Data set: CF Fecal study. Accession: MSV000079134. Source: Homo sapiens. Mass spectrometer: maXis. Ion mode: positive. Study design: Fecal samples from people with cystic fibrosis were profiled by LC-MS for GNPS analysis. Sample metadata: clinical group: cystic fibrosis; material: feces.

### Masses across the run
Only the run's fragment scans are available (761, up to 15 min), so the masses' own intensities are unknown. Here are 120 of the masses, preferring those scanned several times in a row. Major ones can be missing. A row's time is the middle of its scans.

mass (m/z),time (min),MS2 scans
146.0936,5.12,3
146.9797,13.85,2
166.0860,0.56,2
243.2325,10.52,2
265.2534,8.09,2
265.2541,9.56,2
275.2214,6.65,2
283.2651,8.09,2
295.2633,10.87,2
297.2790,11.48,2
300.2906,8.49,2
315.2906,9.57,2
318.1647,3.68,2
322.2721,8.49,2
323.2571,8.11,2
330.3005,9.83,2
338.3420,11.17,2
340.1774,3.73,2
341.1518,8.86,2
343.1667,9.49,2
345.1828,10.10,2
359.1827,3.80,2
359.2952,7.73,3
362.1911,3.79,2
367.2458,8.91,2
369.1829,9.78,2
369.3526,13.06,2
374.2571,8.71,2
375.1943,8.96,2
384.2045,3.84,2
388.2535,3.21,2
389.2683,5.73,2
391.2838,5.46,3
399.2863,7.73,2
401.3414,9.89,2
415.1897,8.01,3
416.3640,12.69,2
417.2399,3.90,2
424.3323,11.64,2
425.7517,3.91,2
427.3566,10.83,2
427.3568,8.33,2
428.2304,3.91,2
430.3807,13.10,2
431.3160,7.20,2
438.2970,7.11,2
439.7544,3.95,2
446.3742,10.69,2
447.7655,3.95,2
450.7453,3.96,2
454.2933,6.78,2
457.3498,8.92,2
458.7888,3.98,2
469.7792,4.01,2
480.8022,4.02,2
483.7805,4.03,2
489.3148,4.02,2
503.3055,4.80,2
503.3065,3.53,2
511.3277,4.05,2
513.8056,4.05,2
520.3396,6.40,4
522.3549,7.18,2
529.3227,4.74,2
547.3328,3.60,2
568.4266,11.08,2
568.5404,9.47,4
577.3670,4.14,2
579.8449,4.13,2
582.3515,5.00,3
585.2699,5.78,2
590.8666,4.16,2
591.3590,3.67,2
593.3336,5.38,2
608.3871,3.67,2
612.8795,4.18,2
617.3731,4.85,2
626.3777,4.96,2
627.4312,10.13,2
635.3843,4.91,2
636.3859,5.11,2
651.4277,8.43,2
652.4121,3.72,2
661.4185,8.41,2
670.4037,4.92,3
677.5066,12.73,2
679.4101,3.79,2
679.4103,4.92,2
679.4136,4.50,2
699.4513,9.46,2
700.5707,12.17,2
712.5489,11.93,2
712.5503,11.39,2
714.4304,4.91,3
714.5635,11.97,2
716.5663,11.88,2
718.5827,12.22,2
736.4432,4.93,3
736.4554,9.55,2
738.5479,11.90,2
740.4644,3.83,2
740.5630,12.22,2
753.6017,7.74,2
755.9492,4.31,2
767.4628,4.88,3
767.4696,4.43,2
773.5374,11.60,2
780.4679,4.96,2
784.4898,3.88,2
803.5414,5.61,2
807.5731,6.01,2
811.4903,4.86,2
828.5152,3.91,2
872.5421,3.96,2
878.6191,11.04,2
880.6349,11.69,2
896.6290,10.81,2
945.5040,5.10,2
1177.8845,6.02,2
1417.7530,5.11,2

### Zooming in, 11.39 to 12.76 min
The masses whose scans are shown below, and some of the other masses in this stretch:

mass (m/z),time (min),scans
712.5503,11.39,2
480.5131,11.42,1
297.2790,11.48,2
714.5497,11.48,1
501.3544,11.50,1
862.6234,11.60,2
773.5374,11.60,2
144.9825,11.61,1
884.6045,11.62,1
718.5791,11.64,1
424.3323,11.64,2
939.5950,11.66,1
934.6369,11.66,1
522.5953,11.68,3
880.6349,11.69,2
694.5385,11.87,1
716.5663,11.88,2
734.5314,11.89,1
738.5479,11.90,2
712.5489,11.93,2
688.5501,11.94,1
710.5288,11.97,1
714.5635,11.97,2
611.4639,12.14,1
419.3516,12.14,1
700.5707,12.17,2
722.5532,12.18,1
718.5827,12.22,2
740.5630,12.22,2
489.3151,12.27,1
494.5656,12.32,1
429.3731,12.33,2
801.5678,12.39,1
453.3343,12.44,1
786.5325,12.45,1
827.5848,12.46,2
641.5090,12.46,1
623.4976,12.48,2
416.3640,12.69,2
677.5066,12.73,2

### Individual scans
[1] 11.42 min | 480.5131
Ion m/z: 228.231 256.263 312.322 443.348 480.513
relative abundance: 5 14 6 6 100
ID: Fragments: 256.263 C16H34NO+, 228.231 C14H30NO+. Tentatively N-dodecylicosanamide, CCCCCCCCCCCCCCCCCCCC(=O)NCCCCCCCCCCCC or a related isomer (C32H65NO, [M+H]+).

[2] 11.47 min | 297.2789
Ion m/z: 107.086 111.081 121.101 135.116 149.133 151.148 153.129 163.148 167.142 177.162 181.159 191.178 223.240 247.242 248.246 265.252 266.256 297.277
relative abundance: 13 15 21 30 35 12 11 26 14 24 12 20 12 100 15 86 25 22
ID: Neutral losses: CH4O to 265.252. Assigned ions: 265.252 C18H33O+, 247.242 C18H31+, 149.133 C11H17+, 135.116 C10H15+. Likely formula C19H36O2 ([M+H]+, ion C19H37O2+). Likely class: Fatty Acyls.

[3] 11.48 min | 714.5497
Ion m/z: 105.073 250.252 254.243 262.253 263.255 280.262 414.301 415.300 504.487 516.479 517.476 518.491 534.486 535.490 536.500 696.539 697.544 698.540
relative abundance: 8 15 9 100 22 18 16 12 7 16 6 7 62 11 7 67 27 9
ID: Neutral losses: H2O to 696.539, C6H12O6 to 534.486. Likely formula C40H75NO9 ([M+H]+, ion C40H76NO9+). Likely class: Sphingolipids.

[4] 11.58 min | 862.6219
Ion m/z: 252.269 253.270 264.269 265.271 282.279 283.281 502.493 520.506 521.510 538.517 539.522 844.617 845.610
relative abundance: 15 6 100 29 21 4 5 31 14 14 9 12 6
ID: Neutral losses: H2O (water) to 844.617. Diagnostic: 264.269 d18:1 sphingoid base. C46H87NO13, seen as [M+H]+: Hex2Cer 18:1;O2/16:0. Double-bond positions are not determined. Class: dihexosylceramide.

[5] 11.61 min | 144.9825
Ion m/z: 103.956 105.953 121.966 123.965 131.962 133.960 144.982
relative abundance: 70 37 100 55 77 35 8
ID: Reads as inorganic or metal-containing ion.

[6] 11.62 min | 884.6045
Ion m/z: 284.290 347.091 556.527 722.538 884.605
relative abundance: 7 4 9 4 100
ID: Comes out with scan 4, and together they fit one molecule, C46H87NO13, as [M+H]+ there and [M+Na]+ here. So this ion is probably C46H87NNaO13+.

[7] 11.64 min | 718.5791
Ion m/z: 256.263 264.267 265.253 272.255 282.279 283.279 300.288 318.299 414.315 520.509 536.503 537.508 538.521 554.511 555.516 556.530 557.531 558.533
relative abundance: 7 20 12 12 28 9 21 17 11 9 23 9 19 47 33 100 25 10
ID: Neutral losses: C6H10O5 to 556.530. Assigned ions: 556.530 C34H70NO4+, 555.516 C38H67O2+, 554.511 C34H68NO4+. Likely formula C40H79NO9 ([M+H]+, ion C40H80NO9+).

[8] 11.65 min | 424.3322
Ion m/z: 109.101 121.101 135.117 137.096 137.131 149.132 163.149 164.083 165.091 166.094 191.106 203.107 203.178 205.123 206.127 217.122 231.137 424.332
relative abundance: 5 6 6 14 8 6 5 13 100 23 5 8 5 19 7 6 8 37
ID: By mass alone: 163.149 C12H19+, 135.117 C10H15+, 121.101 C9H13+. No formula scored well. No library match.

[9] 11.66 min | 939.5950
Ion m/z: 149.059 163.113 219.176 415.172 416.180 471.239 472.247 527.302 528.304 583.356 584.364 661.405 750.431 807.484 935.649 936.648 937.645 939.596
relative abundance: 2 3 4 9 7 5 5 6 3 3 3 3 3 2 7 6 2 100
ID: Tentatively CC(C)(C)c1cc(CCC(=O)OCC(CO)(COC(=O)CCc2cc(C(C)(C)C)c(O)c(C(C)(C)C)c2)COC(=O)CCc2cc(C(C)(C)C)c(O)c(C(C)(C)C)c2)cc(C(C)(C)C)c1O or a related isomer (C56H84O10, [M+Na]+). A better scan would help confirm this.
Candidates for C56H84O10 [M+Na]+, with the chance of each:
  CC(C)(C)c1cc(CCC(=O)OCC(CO)(COC(=O)CCc2cc(C(C)(C)C)c(O)c(C(C)(C)C)c2)COC(=O)CCc2cc(C(C)(C)C)c(O)c(C(C)(C)C)c2)cc(C(C)(C)C)c1O 31%
  COCC(COC(=O)CCc1cc(C(C)C)c(O)c(C(C)(C)C)c1)(COC(=O)CCc1cc(C(C)(C)C)c(O)c(C(C)(C)C)c1)COC(=O)CCc1cc(C(C)(C)C)c(O)c(C(C)(C)C)c1 5%
  not listed 64%

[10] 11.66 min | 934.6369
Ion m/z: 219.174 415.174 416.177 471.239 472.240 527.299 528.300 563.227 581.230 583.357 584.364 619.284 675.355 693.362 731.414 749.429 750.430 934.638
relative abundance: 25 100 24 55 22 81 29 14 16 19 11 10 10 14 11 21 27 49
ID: Comes out with scan 9, and the two masses fit one molecule, C56H84O10, as [M+Na]+ there and [M+NH4]+ here. Tentatively CC(C)(C)c1cc(CCC(=O)OCC(CO)(COC(=O)CCc2cc(C(C)(C)C)c(O)c(C(C)(C)C)c2)COC(=O)CCc2cc(C(C)(C)C)c(O)c(C(C)(C)C)c2)cc(C(C)(C)C)c1O or a related isomer (C56H84O10, [M+NH4]+). This ion alone may not settle the call.

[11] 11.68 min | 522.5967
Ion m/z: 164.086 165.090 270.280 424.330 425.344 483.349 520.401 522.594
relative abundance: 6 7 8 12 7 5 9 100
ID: Ion formula probably C36H76N+.

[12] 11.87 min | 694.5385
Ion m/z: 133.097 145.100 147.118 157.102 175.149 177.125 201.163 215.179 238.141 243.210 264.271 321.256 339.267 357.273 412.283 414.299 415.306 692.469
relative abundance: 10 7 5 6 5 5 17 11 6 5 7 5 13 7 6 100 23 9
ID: Tentatively CCCCCC=CCC=CCCCCCCCC(=O)OC1CCC2(C)C(CCC3C2CC(O)C2(C)C(C(C)CCC(=O)NCC(=O)O)CCC32)C1 or a related isomer (C44H73NO6, [M+H-H2O]+).

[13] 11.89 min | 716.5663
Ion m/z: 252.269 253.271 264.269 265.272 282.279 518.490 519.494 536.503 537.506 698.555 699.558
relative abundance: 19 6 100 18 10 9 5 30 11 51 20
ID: Peaks explained: 698.555 C40H76NO8+, 264.269 C18H34N+. Likely formula C40H77NO9 ([M+H]+, ion C40H78NO9+). Likely class: Sphingolipids.

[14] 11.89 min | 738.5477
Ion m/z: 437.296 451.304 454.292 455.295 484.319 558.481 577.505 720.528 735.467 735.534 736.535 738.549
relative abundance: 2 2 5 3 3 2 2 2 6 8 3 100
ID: Comes out with scan 13, and the two masses fit one molecule, C40H77NO9, as [M+H]+ there and [M+Na]+ here. The ion is then C40H77NNaO9+.

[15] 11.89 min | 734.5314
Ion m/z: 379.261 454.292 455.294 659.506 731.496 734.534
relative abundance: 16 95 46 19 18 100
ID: Likely formula C44H73NO6 ([M+Na]+, ion C44H73NNaO6+). A better scan would help confirm this.
Candidates for C44H73NO6 [M+Na]+, with the chance of each:
  CCCCCC=CCC=CCCCCCCCC(=O)OC1CCC2(C)C(CCC3C2CC(O)C2(C)C(C(C)CCC(=O)NCC(=O)O)CCC32)C1 33%
  CCCCCC=CCC=CCCCCCCCC(=O)OC1CCC2(C)C(C1)CC(O)C1C2CCC2(C)C(C(C)CCC(=O)NCC(=O)O)CCC12 (in silico) 4%
  not listed 63%

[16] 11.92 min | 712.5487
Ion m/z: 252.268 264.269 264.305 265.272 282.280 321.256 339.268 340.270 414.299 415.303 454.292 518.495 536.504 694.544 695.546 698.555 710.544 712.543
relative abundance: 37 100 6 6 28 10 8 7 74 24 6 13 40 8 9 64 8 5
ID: Elutes with scan 12, and together they fit one molecule, C44H73NO6, as [M+H-H2O]+ there and [M+H]+ here. So this ion is probably C44H74NO6+.
Candidates for C44H73NO6 [M+H]+, with the chance of each:
  CCCCCC=CCC=CCCCCCCCC(=O)OC1CCC2(C)C(CCC3C2CC(O)C2(C)C(C(C)CCC(=O)NCC(=O)O)CCC32)C1 40%
  not listed 60%

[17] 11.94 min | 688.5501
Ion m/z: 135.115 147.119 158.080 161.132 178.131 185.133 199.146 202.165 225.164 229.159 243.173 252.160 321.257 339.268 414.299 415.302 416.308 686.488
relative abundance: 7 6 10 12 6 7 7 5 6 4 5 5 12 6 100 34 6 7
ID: Fragment formulas: 414.299 C26H40NO3+, 321.257 C24H33+, 161.132 C12H17+, 158.080 C7H12NO3+. Tentatively CCCCCCCCCCCCCCCC(=O)OC1CCC2(C)C(CCC3C2CC(O)C2(C)C(C(C)CCC(=O)NCC(=O)O)CCC32)C1 or a related isomer (C42H73NO6, [M+H]+). Likely class: Steroids and steroid derivatives.
Candidates for C42H73NO6 [M+H]+, with the chance of each:
  CCCCCCCCCCCCCCCC(=O)OC1CCC2(C)C(CCC3C2CC(O)C2(C)C(C(C)CCC(=O)NCC(=O)O)CCC32)C1 21%
  CCCCCCCCCCCCCCCC(=O)OC1CC2C(CCC3CC(O)CCC32C)C2CCC(C(C)CCC(=O)NCC(=O)O)C12C (in silico) 7%
  CCCCCCCCCCCCCCCC(=O)OC1CC2CC(O)CCC2(C)C2CCC3(C)C(C(C)CCC(=O)NCC(=O)O)CCC3C12 (in silico) 3%
  not listed 69%

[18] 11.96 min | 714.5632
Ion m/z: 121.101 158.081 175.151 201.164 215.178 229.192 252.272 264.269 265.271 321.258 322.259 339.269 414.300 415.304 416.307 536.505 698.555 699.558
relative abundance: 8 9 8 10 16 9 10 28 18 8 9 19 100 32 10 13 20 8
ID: By mass alone: 121.101 C9H13+. No formula scored well. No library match.

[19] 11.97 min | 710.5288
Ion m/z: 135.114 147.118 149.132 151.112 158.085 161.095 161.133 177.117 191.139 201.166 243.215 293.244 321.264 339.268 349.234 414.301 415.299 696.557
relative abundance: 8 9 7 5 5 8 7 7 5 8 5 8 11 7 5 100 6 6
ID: Comes out with scan 17, and together they fit one molecule, C42H73NO6, as [M+H]+ there and [M+Na]+ here. Going by this scan only: Likely formula C44H71NO6 ([M+H]+, ion C44H72NO6+). A better scan would help confirm this.
Candidates for C44H71NO6 [M+H]+, with the chance of each:
  CCCCCC=CCC=CCCCCCCCC(=O)OC1CCC2(C)C(CCC3C2CC(=O)C2(C)C(C(C)CCC(=O)NCC(=O)O)CCC32)C1 (in silico) 15%
  not listed 85%

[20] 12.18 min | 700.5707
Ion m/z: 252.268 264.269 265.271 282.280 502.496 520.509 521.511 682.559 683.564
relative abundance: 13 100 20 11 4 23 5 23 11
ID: Peaks explained: 682.559 C40H76NO7+, 264.269 C18H34N+. HexCer 18:1;O2/16:0, C40H77NO8, [M+H]+; hexosylceramide by its class-specific fragments. Double-bond positions are not determined.

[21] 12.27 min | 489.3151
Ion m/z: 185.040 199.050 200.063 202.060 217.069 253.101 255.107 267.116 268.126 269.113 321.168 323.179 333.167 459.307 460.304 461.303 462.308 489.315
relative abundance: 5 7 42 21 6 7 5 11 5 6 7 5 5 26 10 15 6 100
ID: Neutral losses: CH2O to 459.307. No formula scored well. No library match.

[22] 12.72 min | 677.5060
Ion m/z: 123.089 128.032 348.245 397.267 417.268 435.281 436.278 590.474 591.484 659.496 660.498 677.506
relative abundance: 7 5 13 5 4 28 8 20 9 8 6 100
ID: Fragments: 659.496 C37H68N2NaO6+, 435.281 C22H40N2NaO5+, 123.089 C5H12N2Na+. Likely formula C37H70N2O7 ([M+Na]+, ion C37H70N2NaO7+). Likely class: Carboxylic acids and derivatives.
Candidates for C37H70N2O7 [M+Na]+, with the chance of each:
  CC(C)CCCCCCCCCCCC(=O)OC(CCCCCCCCCCCC(C)C)CC(=O)NCC(=O)NC(CO)C(=O)O 48%
  NAGlySer 15:0/17:0, CCCCCCCCCCCCCCC(=O)OC(CCCCCCCC)CCCCCCCC(=O)NCC(=O)NC(CO)C(=O)O 7%
  CCCC(C)CCCCCCCCCC(CC(=O)NCC(=O)NC(CO)C(=O)O)OC(=O)CCCCCCCCCCCC(C)C 5%
  not listed 40%

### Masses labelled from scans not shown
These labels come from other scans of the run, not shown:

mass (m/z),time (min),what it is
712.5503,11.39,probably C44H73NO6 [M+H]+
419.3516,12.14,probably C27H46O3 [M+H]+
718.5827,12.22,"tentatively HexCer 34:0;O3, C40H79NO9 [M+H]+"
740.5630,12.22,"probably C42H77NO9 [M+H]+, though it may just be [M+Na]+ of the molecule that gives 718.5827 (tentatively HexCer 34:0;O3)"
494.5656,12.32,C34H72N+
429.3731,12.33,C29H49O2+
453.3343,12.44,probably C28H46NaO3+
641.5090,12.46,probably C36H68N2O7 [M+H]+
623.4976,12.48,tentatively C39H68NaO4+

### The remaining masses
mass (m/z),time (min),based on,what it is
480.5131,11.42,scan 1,"tentatively N-dodecylicosanamide or an isomer, C32H65NO [M+H]+, usually a lab contaminant"
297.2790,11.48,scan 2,probably C19H36O2 [M+H]+
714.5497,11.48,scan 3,probably C40H75NO9 [M+H]+
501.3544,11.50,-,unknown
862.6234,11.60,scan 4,"putatively Hex2Cer 18:1;O2/16:0, C46H87NO13 [M+H]+"
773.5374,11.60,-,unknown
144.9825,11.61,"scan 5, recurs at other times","probably an inorganic or metal-containing ion (perhaps background, or a peak's tail)"
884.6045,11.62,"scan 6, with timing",probably [M+Na]+ of the molecule that gives 862.6234 (putatively Hex2Cer 18:1;O2/16:0)
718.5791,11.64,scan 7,probably C40H79NO9 [M+H]+
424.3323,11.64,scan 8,unknown
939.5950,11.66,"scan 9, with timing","probably [M+Na]+ of the molecule that gives 934.6369 (C56H84O10), usually a lab contaminant"
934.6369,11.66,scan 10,"tentatively CC(C)(C)c1cc(CCC(=O)OCC(CO)(COC(=O)CCc2cc(C(C)(C)C)c(O)c(C(C)(C)C)c2)COC(=O)CCc2cc(C(C)(C)C)c(O)c(C(C)(C)C)c2)cc(C(C)(C)C)c1O or an isomer, C56H84O10 [M+NH4]+, usually a lab contaminant"
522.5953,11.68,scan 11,tentatively C36H76N+
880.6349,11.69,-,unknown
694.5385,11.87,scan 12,"tentatively CCCCCC=CCC=CCCCCCCCC(=O)OC1CCC2(C)C(CCC3C2CC(O)C2(C)C(C(C)CCC(=O)NCC(=O)O)CCC32)C1 or an isomer, C44H73NO6 [M+H-H2O]+"
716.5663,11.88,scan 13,probably C40H77NO9 [M+H]+
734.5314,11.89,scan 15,probably C44H73NO6 [M+Na]+
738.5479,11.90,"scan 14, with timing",probably [M+Na]+ of the molecule that gives 716.5663 (C40H77NO9)
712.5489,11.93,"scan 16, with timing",probably [M+H]+ of the molecule that gives 694.5385 (C44H73NO6)
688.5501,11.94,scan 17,"tentatively CCCCCCCCCCCCCCCC(=O)OC1CCC2(C)C(CCC3C2CC(O)C2(C)C(C(C)CCC(=O)NCC(=O)O)CCC32)C1 or an isomer, C42H73NO6 [M+H]+"
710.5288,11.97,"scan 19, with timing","probably C44H71NO6 [M+H]+, though it may just be [M+Na]+ of the molecule that gives 688.5501 (C42H73NO6)"
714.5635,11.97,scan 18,unknown
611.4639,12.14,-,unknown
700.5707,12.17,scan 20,"HexCer 18:1;O2/16:0, C40H77NO8 [M+H]+"
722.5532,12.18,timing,probably [M+Na]+ of the molecule that gives 700.5707 (HexCer 18:1;O2/16:0)
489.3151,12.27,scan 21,unknown
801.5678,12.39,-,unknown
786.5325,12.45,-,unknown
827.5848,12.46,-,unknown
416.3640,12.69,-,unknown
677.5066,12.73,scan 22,probably C37H70N2O7 [M+Na]+

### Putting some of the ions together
- At 11.60 min, 2 masses probably come from one molecule, putatively Hex2Cer 18:1;O2/16:0 (C46H87NO13): 862.6234 [M+H]+ and 884.6045 [M+Na]+.
- At 11.66 min, 2 masses probably come from one molecule, tentatively CC(C)(C)c1cc(CCC(=O)OCC(CO)(COC(=O)CCc2cc(C(C)(C)C)c(O)c(C(C)(C)C)c2)COC(=O)CCc2cc(C(C)(C)C)c(O)c(C(C)(C)C)c2)cc(C(C)(C)C)c1O or an isomer (C56H84O10), usually a lab contaminant: 934.6369 [M+NH4]+ and 939.5950 [M+Na]+.
- At 11.87 min, 2 masses probably come from one molecule, tentatively CCCCCC=CCC=CCCCCCCCC(=O)OC1CCC2(C)C(CCC3C2CC(O)C2(C)C(C(C)CCC(=O)NCC(=O)O)CCC32)C1 or an isomer (C44H73NO6): 694.5385 [M+H-H2O]+ and 712.5489 [M+H]+.
- At 11.88 min, 2 masses probably come from one molecule, C40H77NO9: 716.5663 [M+H]+ and 738.5479 [M+Na]+.
- At 12.17 min, 2 masses probably come from one molecule, HexCer 18:1;O2/16:0 (C40H77NO8): 700.5707 [M+H]+ and 722.5532 [M+Na]+.